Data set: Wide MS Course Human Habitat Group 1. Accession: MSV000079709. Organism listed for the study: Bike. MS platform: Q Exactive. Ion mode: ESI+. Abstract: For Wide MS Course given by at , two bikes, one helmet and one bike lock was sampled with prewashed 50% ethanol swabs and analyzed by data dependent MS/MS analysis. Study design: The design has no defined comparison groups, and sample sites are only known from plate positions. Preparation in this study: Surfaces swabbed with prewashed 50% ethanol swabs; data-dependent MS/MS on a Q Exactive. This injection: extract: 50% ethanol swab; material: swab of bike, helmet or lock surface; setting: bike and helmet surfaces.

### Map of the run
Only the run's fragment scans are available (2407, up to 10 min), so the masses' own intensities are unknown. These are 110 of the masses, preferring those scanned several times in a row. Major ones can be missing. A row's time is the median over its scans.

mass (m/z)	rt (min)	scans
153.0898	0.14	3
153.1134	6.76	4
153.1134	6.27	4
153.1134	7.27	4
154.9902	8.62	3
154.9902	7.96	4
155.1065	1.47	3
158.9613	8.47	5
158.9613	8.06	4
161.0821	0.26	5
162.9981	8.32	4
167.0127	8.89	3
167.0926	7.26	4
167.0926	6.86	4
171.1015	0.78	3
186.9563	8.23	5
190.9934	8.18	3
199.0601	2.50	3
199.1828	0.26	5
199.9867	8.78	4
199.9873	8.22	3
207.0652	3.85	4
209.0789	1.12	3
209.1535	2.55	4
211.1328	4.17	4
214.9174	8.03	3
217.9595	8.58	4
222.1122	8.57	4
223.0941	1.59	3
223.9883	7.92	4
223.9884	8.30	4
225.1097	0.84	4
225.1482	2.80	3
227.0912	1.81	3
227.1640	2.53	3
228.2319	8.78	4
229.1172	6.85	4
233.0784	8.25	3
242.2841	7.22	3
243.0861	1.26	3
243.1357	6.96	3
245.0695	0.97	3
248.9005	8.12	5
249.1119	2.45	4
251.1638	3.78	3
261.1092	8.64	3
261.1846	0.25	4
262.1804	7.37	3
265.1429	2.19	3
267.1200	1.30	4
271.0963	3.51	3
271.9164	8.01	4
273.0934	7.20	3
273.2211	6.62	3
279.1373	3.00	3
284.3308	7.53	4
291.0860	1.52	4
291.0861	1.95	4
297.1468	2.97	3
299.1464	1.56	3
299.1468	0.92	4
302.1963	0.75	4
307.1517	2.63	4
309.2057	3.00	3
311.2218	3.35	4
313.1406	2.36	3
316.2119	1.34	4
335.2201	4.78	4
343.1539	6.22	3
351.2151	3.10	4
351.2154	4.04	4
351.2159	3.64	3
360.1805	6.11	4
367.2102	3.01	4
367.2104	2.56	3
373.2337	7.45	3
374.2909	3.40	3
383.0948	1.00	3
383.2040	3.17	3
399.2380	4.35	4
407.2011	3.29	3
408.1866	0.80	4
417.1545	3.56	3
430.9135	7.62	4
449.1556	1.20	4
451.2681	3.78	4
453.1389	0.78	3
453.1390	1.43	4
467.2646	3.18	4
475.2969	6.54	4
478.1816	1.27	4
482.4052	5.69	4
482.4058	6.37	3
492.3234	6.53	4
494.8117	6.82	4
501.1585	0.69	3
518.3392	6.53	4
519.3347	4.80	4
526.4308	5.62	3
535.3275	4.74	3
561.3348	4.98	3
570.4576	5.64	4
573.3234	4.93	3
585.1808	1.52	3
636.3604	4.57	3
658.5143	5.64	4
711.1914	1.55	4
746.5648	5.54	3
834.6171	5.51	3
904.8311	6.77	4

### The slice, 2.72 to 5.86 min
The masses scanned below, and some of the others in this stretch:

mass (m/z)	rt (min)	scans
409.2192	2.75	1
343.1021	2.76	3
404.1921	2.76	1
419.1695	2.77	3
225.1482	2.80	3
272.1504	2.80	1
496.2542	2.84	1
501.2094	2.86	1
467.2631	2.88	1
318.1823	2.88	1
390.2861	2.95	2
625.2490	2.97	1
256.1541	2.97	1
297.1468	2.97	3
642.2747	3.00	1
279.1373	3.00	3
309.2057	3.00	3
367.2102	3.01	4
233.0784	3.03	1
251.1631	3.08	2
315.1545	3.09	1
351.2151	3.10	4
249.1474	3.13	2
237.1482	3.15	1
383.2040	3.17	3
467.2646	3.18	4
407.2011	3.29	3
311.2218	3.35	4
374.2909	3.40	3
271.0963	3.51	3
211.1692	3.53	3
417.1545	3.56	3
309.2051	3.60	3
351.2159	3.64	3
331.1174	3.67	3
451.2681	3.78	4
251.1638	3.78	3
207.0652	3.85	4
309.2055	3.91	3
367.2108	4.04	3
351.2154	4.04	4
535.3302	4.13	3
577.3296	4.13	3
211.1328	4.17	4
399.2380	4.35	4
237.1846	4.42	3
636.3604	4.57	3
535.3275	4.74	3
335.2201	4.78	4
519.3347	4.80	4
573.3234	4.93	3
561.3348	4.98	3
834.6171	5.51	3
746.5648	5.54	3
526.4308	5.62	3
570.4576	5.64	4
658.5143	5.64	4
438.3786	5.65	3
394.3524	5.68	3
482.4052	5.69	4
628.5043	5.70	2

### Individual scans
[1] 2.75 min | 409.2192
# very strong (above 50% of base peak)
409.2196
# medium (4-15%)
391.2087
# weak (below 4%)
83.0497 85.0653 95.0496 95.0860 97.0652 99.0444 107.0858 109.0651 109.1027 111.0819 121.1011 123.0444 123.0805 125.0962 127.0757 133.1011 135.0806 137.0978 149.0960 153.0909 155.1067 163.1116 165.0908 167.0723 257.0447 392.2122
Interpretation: Likely formula C20H34O7 ([M+Na]+, ion C20H34NaO7+). Estimated probability 0.86.
Peaks:
m/z 409.2196 precursor
m/z 391.2087 C20H32NaO6+
m/z 165.0908 C10H13O2+
m/z 163.1116 C11H15O+
m/z 155.1067 C9H15O2+
m/z 127.0757 C7H11O2+
m/z 123.0444 C7H7O2+
m/z 109.0651 C7H9O+
m/z 107.0858 C8H11+
m/z 99.0444 C5H7O2+
m/z 97.0652 C6H9O+
m/z 95.0860 C7H11+
m/z 95.0496 C6H7O+
m/z 85.0653 C5H9O+
m/z 83.0497 C5H7O+

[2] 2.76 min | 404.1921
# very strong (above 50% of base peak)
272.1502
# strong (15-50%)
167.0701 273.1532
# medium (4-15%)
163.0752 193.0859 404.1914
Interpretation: Likely formula C19H25N5O5 ([M+H]+, ion C19H26N5O5+). Estimated probability 0.85.
Peaks:
m/z 404.1914 precursor
m/z 272.1502 C14H18N5O+
m/z 193.0859 C11H13O3+
m/z 167.0701 C9H11O3+
m/z 163.0752 C10H11O2+
Ranked candidates for C19H25N5O5 [M+H]+:
0.18 CCCCCC(=O)Cc1cnc2c3ncn(C4OC(CO)C(O)C4O)c3ncn12 (in silico)
0.03 Nc1nc(C#CCCCC2(O)CCC2)nc2c1ncn2C1OC(CO)C(O)C1O
0.79 not listed

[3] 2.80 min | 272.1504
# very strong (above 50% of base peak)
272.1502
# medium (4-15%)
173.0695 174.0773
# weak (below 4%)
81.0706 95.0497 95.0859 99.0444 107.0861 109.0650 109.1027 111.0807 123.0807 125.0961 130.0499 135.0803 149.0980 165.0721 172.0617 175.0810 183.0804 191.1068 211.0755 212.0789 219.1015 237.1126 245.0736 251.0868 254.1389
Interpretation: Tentatively 1,N6-4-Oxo-(2E)-nonenal-adenine, CCCCCC(=O)Cc1cnc2c3[nH]cnc3ncn12 (C14H17N5O, [M+H]+). Estimated probability 0.68.
Peaks:
m/z 272.1502 precursor
m/z 254.1389 C14H16N5+
m/z 237.1126 C14H13N4+
m/z 174.0773 C8H8N5+
m/z 173.0695 C8H7N5+•
m/z 172.0617 C8H6N5+
m/z 111.0807 C7H11O+
m/z 109.0650 C7H9O+
m/z 107.0861 C8H11+
m/z 95.0859 C7H11+
m/z 95.0497 C6H7O+
m/z 81.0706 C6H9+
Ranked candidates for C14H17N5O [M+H]+:
0.68 1,N6-4-Oxo-(2E)-nonenal-adenine, CCCCCC(=O)Cc1cnc2c3[nH]cnc3ncn12
0.32 not listed

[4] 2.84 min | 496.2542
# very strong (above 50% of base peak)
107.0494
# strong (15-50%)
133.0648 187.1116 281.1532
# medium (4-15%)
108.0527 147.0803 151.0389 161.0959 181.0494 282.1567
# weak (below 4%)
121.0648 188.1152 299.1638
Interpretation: [M+NH4]+ of C25H34O9; a weak lead is OCC1OC(OC(CCc2ccc(O)cc2)CC(O)CCc2ccc(O)cc2)C(O)C(O)C1O or something close to it. Estimated probability 0.52.
Peaks:
m/z 187.1116 C13H15O+
m/z 181.0494 C9H9O4+
m/z 161.0959 C11H13O+
m/z 151.0389 C8H7O3+
m/z 147.0803 C10H11O+
m/z 133.0648 C9H9O+
m/z 107.0494 C7H7O+

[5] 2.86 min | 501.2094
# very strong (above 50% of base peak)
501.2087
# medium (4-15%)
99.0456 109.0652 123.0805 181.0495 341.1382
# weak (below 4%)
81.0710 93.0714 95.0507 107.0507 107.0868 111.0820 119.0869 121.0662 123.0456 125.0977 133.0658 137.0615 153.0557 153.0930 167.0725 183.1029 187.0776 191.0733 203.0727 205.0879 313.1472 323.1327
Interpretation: Comes out with scan 4, and the two masses fit one molecule, C25H34O9, as [M+NH4]+ there and [M+Na]+ here. So this ion is probably C25H34NaO9+.

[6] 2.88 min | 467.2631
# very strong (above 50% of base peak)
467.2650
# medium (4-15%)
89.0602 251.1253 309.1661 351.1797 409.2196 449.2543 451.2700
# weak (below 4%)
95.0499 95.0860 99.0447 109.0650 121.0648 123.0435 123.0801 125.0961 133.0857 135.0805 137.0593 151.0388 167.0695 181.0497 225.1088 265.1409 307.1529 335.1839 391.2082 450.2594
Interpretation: Mass differences fit H2O to 449.2543. By mass alone: 121.0648 C8H9O+, 109.0650 C7H9O+, 99.0447 C5H7O2+, 95.0860 C7H11+, 95.0499 C6H7O+, 89.0602 C4H9O2+.

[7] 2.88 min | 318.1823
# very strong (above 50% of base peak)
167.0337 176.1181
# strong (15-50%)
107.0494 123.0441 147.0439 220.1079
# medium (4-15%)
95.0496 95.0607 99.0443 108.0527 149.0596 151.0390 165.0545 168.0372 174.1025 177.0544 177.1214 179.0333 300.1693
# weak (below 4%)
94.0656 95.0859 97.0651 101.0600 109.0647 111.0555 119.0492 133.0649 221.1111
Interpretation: By mass alone: 174.1025 C10H12N3+, 123.0441 C7H7O2+, 107.0494 C7H7O+, 95.0607 C5H7N2+.

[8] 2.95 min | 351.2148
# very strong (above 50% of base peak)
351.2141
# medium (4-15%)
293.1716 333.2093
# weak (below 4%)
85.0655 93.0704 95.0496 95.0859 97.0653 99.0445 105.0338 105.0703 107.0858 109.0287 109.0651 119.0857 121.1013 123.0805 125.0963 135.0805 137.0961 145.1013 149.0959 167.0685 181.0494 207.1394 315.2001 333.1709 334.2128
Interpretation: By mass alone: 145.1013 C11H13+, 137.0961 C9H13O+, 119.0857 C9H11+, 109.0651 C7H9O+, 109.0287 C6H5O2+, 107.0858 C8H11+, 105.0703 C8H9+, 99.0445 C5H7O2+, 97.0653 C6H9O+, 95.0859 C7H11+, 95.0496 C6H7O+, 93.0704 C7H9+, 85.0655 C5H9O+.

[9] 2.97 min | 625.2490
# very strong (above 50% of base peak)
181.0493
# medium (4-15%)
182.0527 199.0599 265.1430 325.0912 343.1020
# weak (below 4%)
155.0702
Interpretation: [M+H]+ of C30H40O14; a weak lead is COc1cc(C(=O)OCC2OC(OC3CC4(C)COC(C)(C3)C4(O)C=CC(C)=CC(=O)O)C(O)C(O)C2O)cc(OC)c1O or something close to it. Estimated probability 0.64. Class: Tannins.
Peaks:
m/z 343.1020 C15H19O9+
m/z 325.0912 C15H17O8+
m/z 265.1430 C15H21O4+
m/z 199.0599 C9H11O5+
m/z 181.0493 C9H9O4+

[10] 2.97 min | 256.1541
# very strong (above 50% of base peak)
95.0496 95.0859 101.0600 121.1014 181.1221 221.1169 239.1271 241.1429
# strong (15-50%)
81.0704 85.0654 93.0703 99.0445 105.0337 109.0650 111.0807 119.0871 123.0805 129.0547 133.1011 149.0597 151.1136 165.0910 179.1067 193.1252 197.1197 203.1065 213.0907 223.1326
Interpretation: Likely formula C13H18O4 ([M+NH4]+, ion C13H22NO4+). Estimated probability 0.81.
Peaks:
m/z 239.1271 C13H19O4+
m/z 221.1169 C13H17O3+
m/z 203.1065 C13H15O2+
m/z 181.1221 C11H17O2+
m/z 179.1067 C11H15O2+
m/z 165.0910 C10H13O2+
m/z 129.0547 C6H9O3+
m/z 111.0807 C7H11O+
m/z 109.0650 C7H9O+
m/z 105.0337 C7H5O+
m/z 101.0600 C5H9O2+
m/z 99.0445 C5H7O2+
m/z 95.0859 C7H11+
m/z 95.0496 C6H7O+
m/z 93.0703 C7H9+
m/z 85.0654 C5H9O+
m/z 81.0704 C6H9+

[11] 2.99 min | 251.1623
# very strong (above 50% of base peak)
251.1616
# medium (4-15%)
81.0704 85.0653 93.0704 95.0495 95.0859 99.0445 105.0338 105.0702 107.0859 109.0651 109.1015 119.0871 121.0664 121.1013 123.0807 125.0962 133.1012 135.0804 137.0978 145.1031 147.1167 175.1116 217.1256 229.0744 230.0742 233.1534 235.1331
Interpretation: Tentative composition C13H24NaO3+. Estimated probability 0.58.
Peaks:
m/z 251.1616 precursor
m/z 147.1167 C11H15+
m/z 109.1015 C8H13+
m/z 109.0651 C7H9O+
m/z 107.0859 C8H11+
m/z 105.0702 C8H9+
m/z 99.0445 C5H7O2+
m/z 95.0859 C7H11+
m/z 95.0495 C6H7O+
m/z 93.0704 C7H9+
m/z 85.0653 C5H9O+
m/z 81.0704 C6H9+

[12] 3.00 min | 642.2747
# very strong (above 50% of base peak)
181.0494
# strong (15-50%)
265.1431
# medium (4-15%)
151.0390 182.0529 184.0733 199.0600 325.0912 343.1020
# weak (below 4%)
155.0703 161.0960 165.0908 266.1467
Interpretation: Elutes with scan 9, and the two masses fit one molecule, C30H40O14, as [M+H]+ there and [M+NH4]+ here. [M+NH4]+ of C30H40O14; a weak lead is COc1cc(C(=O)OCC2OC(OC3CC4(C)COC(C)(C3)C4(O)C=CC(C)=CC(=O)O)C(O)C(O)C2O)cc(OC)c1O or something close to it. Estimated probability 0.57.
Peaks:
m/z 343.1020 C15H19O9+
m/z 325.0912 C15H17O8+
m/z 265.1431 C15H21O4+
m/z 199.0600 C9H11O5+
m/z 181.0494 C9H9O4+
m/z 151.0390 C8H7O3+

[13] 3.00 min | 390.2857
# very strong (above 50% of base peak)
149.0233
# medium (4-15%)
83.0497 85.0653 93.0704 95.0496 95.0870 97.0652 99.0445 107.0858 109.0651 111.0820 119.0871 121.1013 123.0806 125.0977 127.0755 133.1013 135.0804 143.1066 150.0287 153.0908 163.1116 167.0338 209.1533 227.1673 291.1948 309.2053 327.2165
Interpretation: By mass alone: 163.1116 C11H15O+, 143.1066 C8H15O2+, 127.0755 C7H11O2+, 109.0651 C7H9O+, 107.0858 C8H11+, 99.0445 C5H7O2+, 95.0496 C6H7O+, 93.0704 C7H9+, 85.0653 C5H9O+.

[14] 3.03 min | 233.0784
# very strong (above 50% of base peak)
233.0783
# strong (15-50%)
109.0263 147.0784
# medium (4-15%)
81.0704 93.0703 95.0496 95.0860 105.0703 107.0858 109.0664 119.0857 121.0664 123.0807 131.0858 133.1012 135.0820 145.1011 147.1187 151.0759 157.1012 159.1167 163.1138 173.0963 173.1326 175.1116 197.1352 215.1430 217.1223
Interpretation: Tentatively 2-(2-Hydroxyethoxy)ethyl benzoate, O=C(OCCOCCO)c1ccccc1 (C11H14O4, [M+Na]+). Estimated probability 0.51. Class: Benzene and substituted derivatives. Another ion of the same compound would help confirm this.
Peaks:
m/z 233.0783 precursor
m/z 151.0759 C9H11O2+
m/z 147.0784 C8H12NaO+
m/z 131.0858 C10H11+
m/z 119.0857 C9H11+
m/z 109.0263 C4H6NaO2+
m/z 107.0858 C8H11+
m/z 105.0703 C8H9+
m/z 95.0860 C7H11+
m/z 95.0496 C6H7O+
m/z 93.0703 C7H9+
m/z 81.0704 C6H9+

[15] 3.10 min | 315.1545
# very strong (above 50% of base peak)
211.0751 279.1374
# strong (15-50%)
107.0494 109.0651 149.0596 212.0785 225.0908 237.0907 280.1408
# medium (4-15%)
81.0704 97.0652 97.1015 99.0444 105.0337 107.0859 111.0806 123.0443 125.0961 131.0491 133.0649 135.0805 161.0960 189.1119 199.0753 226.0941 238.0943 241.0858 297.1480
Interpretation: By mass alone: 123.0443 C7H7O2+, 111.0806 C7H11O+, 109.0651 C7H9O+, 107.0859 C8H11+, 107.0494 C7H7O+, 99.0444 C5H7O2+, 97.1015 C7H13+, 97.0652 C6H9O+, 81.0704 C6H9+.

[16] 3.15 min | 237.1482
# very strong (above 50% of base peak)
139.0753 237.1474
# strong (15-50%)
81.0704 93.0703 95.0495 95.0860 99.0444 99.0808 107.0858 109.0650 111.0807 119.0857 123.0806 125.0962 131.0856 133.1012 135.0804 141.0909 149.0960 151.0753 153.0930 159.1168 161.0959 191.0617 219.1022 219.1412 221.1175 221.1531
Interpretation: Likely formula C14H20O3 ([M+H]+, ion C14H21O3+). Estimated probability 0.80.
Peaks:
m/z 237.1474 precursor
m/z 221.1175 C13H17O3+
m/z 161.0959 C11H13O+
m/z 159.1168 C12H15+
m/z 151.0753 C9H11O2+
m/z 141.0909 C8H13O2+
m/z 139.0753 C8H11O2+
m/z 131.0856 C10H11+
m/z 119.0857 C9H11+
m/z 111.0807 C7H11O+
m/z 109.0650 C7H9O+
m/z 107.0858 C8H11+
m/z 99.0808 C6H11O+
m/z 99.0444 C5H7O2+
m/z 95.0860 C7H11+
m/z 95.0495 C6H7O+
m/z 93.0703 C7H9+
m/z 81.0704 C6H9+
Ranked candidates for C14H20O3 [M+H]+:
0.10 CC(=O)C=C(C)C12OOC(C=C1C)CC2(C)C
0.90 not listed

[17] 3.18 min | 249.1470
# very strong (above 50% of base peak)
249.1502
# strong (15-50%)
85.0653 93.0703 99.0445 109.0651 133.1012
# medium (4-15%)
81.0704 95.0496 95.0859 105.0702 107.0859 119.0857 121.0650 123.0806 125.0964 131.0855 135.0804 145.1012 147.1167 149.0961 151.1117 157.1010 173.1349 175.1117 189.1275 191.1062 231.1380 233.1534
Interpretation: By mass alone: 157.1010 C12H13+, 151.1117 C10H15O+, 147.1167 C11H15+, 145.1012 C11H13+, 131.0855 C10H11+, 121.0650 C8H9O+, 119.0857 C9H11+, 109.0651 C7H9O+, 107.0859 C8H11+, 105.0702 C8H9+, 99.0445 C5H7O2+, 95.0859 C7H11+, 95.0496 C6H7O+, 93.0703 C7H9+, 85.0653 C5H9O+, 81.0704 C6H9+. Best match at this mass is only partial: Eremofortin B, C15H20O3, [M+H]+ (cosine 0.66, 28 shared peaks). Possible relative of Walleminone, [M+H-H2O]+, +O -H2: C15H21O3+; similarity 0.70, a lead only.

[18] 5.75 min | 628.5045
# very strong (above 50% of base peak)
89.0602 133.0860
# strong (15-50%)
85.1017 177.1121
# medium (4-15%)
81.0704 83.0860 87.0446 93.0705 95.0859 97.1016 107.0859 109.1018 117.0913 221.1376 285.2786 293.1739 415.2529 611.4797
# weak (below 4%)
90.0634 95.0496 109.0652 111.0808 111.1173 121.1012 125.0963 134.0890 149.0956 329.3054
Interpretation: By mass alone: 117.0913 C6H13O2+, 97.1016 C7H13+, 95.0859 C7H11+, 89.0602 C4H9O2+, 87.0446 C4H7O2+, 85.1017 C6H13+, 83.0860 C6H11+, 81.0704 C6H9+. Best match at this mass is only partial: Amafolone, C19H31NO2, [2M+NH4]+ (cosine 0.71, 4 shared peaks).

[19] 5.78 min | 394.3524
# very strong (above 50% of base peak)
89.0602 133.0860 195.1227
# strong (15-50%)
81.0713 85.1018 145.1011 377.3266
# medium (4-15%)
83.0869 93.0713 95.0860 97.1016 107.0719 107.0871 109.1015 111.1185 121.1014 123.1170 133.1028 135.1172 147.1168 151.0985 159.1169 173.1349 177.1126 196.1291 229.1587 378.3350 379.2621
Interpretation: [M+NH4]+ of C21H44O5; a weak lead is 2-[2-[2-(2-tridecoxyethoxy)ethoxy]ethoxy]ethanol, CCCCCCCCCCCCCOCCOCCOCCOCCO or something close to it. Estimated probability 0.57. Class: Organooxygen compounds.
Peaks:
m/z 377.3266 C21H45O5+
m/z 195.1227 C8H19O5+
m/z 159.1169 C12H15+
m/z 147.1168 C11H15+
m/z 145.1011 C11H13+
m/z 135.1172 C10H15+
m/z 123.1170 C9H15+
m/z 109.1015 C8H13+
m/z 97.1016 C7H13+
m/z 95.0860 C7H11+
m/z 85.1018 C6H13+

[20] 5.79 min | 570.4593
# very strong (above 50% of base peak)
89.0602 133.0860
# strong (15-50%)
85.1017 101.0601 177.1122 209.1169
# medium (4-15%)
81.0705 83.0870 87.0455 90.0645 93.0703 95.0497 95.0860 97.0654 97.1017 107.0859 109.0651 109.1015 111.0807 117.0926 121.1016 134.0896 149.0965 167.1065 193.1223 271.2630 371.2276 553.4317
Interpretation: Tentative composition C29H64NO9+. A better scan would help confirm this. Estimated probability 0.72.
Peaks:
m/z 553.4317 C29H61O9+
m/z 371.2276 C16H35O9+
m/z 271.2630 C17H35O2+
m/z 209.1169 C12H17O3+
m/z 193.1223 C12H17O2+
m/z 177.1122 C8H17O4+
m/z 167.1065 C10H15O2+
m/z 111.0807 C7H11O+
m/z 109.1015 C8H13+
m/z 109.0651 C7H9O+
m/z 107.0859 C8H11+
m/z 101.0601 C5H9O2+
m/z 97.1017 C7H13+
m/z 97.0654 C6H9O+
m/z 95.0860 C7H11+
m/z 95.0497 C6H7O+
m/z 93.0703 C7H9+
m/z 89.0602 C4H9O2+
m/z 85.1017 C6H13+
m/z 81.0705 C6H9+
Ranked candidates for C29H60O9 [M+NH4]+:
0.12 CCCCCCCCCCCCCOCCOCCOCCOCCOCCOCCOCCOCCO
0.88 not listed

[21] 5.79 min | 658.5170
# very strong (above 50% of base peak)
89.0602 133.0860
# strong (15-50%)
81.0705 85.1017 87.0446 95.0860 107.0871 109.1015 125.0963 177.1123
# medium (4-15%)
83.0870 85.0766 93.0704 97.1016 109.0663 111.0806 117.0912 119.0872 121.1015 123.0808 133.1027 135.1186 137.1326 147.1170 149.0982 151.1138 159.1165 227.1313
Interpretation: By mass alone: 159.1165 C12H15+, 147.1170 C11H15+, 137.1326 C10H17+, 117.0912 C6H13O2+, 111.0806 C7H11O+, 109.1015 C8H13+, 97.1016 C7H13+, 95.0860 C7H11+, 93.0704 C7H9+, 89.0602 C4H9O2+, 87.0446 C4H7O2+, 85.1017 C6H13+, 85.0766 C4H9N2+, 81.0705 C6H9+.

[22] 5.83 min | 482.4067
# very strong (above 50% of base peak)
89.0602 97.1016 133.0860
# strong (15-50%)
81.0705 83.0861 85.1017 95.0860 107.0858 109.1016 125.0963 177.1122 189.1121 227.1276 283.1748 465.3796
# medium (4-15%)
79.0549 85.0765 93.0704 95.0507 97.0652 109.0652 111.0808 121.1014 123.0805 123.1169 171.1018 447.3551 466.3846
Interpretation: Likely formula C25H52O7 ([M+NH4]+, ion C25H56NO7+). Estimated probability 0.89. Class: Organooxygen compounds. A better scan would help confirm this.
Peaks:
m/z 465.3796 C25H53O7+
m/z 283.1748 C12H27O7+
m/z 227.1276 C12H19O4+
m/z 189.1121 C9H17O4+
m/z 171.1018 C9H15O3+
m/z 123.1169 C9H15+
m/z 111.0808 C7H11O+
m/z 109.1016 C8H13+
m/z 109.0652 C7H9O+
m/z 107.0858 C8H11+
m/z 97.1016 C7H13+
m/z 97.0652 C6H9O+
m/z 95.0860 C7H11+
m/z 93.0704 C7H9+
m/z 85.1017 C6H13+
m/z 83.0861 C6H11+
m/z 81.0705 C6H9+
m/z 79.0549 C6H7+

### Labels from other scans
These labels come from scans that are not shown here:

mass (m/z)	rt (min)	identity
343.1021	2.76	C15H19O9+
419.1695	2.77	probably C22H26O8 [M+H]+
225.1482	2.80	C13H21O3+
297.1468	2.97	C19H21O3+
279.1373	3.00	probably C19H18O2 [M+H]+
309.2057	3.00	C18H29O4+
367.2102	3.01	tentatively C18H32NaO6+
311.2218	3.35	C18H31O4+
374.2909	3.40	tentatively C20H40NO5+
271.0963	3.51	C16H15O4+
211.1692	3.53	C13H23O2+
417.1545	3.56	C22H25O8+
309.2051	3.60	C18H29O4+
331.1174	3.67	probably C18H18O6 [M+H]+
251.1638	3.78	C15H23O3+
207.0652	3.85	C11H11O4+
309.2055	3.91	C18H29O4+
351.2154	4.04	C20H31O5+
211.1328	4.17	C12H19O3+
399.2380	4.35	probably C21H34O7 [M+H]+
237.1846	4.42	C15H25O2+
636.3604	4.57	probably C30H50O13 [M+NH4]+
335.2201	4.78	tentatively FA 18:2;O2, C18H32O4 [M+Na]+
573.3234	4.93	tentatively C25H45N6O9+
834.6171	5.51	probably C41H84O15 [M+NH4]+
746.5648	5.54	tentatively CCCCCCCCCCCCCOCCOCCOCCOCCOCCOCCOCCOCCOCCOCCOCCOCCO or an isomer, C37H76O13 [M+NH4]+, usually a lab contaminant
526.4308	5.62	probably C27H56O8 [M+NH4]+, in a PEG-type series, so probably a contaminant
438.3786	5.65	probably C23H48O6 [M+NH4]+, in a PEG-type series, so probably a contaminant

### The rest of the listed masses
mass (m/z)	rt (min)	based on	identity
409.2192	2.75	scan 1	probably C20H34O7 [M+Na]+
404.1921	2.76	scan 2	probably C19H25N5O5 [M+H]+
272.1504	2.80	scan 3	tentatively 1,N6-4-Oxo-(2E)-nonenal-adenine, C14H17N5O [M+H]+
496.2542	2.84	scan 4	tentatively OCC1OC(OC(CCc2ccc(O)cc2)CC(O)CCc2ccc(O)cc2)C(O)C(O)C1O or an isomer, C25H34O9 [M+NH4]+
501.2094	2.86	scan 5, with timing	probably [M+Na]+ of the molecule that gives 496.2542 (C25H34O9)
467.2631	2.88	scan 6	unlabelled
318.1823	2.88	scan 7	unlabelled
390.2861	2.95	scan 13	unlabelled
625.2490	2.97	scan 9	tentatively COc1cc(C(=O)OCC2OC(OC3CC4(C)COC(C)(C3)C4(O)C=CC(C)=CC(=O)O)C(O)C(O)C2O)cc(OC)c1O or an isomer, C30H40O14 [M+H]+
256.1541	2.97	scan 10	probably C13H18O4 [M+NH4]+
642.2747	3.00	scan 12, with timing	probably [M+NH4]+ of the molecule that gives 625.2490 (C30H40O14)
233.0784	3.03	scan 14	tentatively 2-(2-Hydroxyethoxy)ethyl benzoate, C11H14O4 [M+Na]+, usually a lab contaminant
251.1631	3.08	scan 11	tentatively C13H24NaO3+
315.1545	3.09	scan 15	unlabelled
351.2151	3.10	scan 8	unlabelled
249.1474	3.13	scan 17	unlabelled
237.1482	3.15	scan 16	probably C14H20O3 [M+H]+
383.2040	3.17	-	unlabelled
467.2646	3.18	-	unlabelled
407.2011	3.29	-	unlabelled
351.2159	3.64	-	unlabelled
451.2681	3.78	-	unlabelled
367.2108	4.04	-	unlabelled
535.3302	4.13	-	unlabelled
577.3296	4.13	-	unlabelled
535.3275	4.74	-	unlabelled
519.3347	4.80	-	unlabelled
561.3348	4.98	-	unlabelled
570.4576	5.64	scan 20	tentatively C29H64NO9+, in a PEG-type series, so probably a contaminant
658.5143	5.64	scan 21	unlabelled
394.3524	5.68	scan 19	tentatively 2-[2-[2-(2-tridecoxyethoxy)ethoxy]ethoxy]ethanol or an isomer, C21H44O5 [M+NH4]+, usually a lab contaminant
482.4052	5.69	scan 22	probably C25H52O7 [M+NH4]+, in a PEG-type series, so probably a contaminant
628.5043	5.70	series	probably a PEG-type polymer or detergent, one of a series with steps of C2H4O

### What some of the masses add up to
- At 2.84 min, 2 masses probably come from one molecule, tentatively OCC1OC(OC(CCc2ccc(O)cc2)CC(O)CCc2ccc(O)cc2)C(O)C(O)C1O or an isomer (C25H34O9): 496.2542 [M+NH4]+ and 501.2094 [M+Na]+.
- At 2.97 min, 2 masses probably come from one molecule, tentatively COc1cc(C(=O)OCC2OC(OC3CC4(C)COC(C)(C3)C4(O)C=CC(C)=CC(=O)O)C(O)C(O)C2O)cc(OC)c1O or an isomer (C30H40O14): 625.2490 [M+H]+ and 642.2747 [M+NH4]+.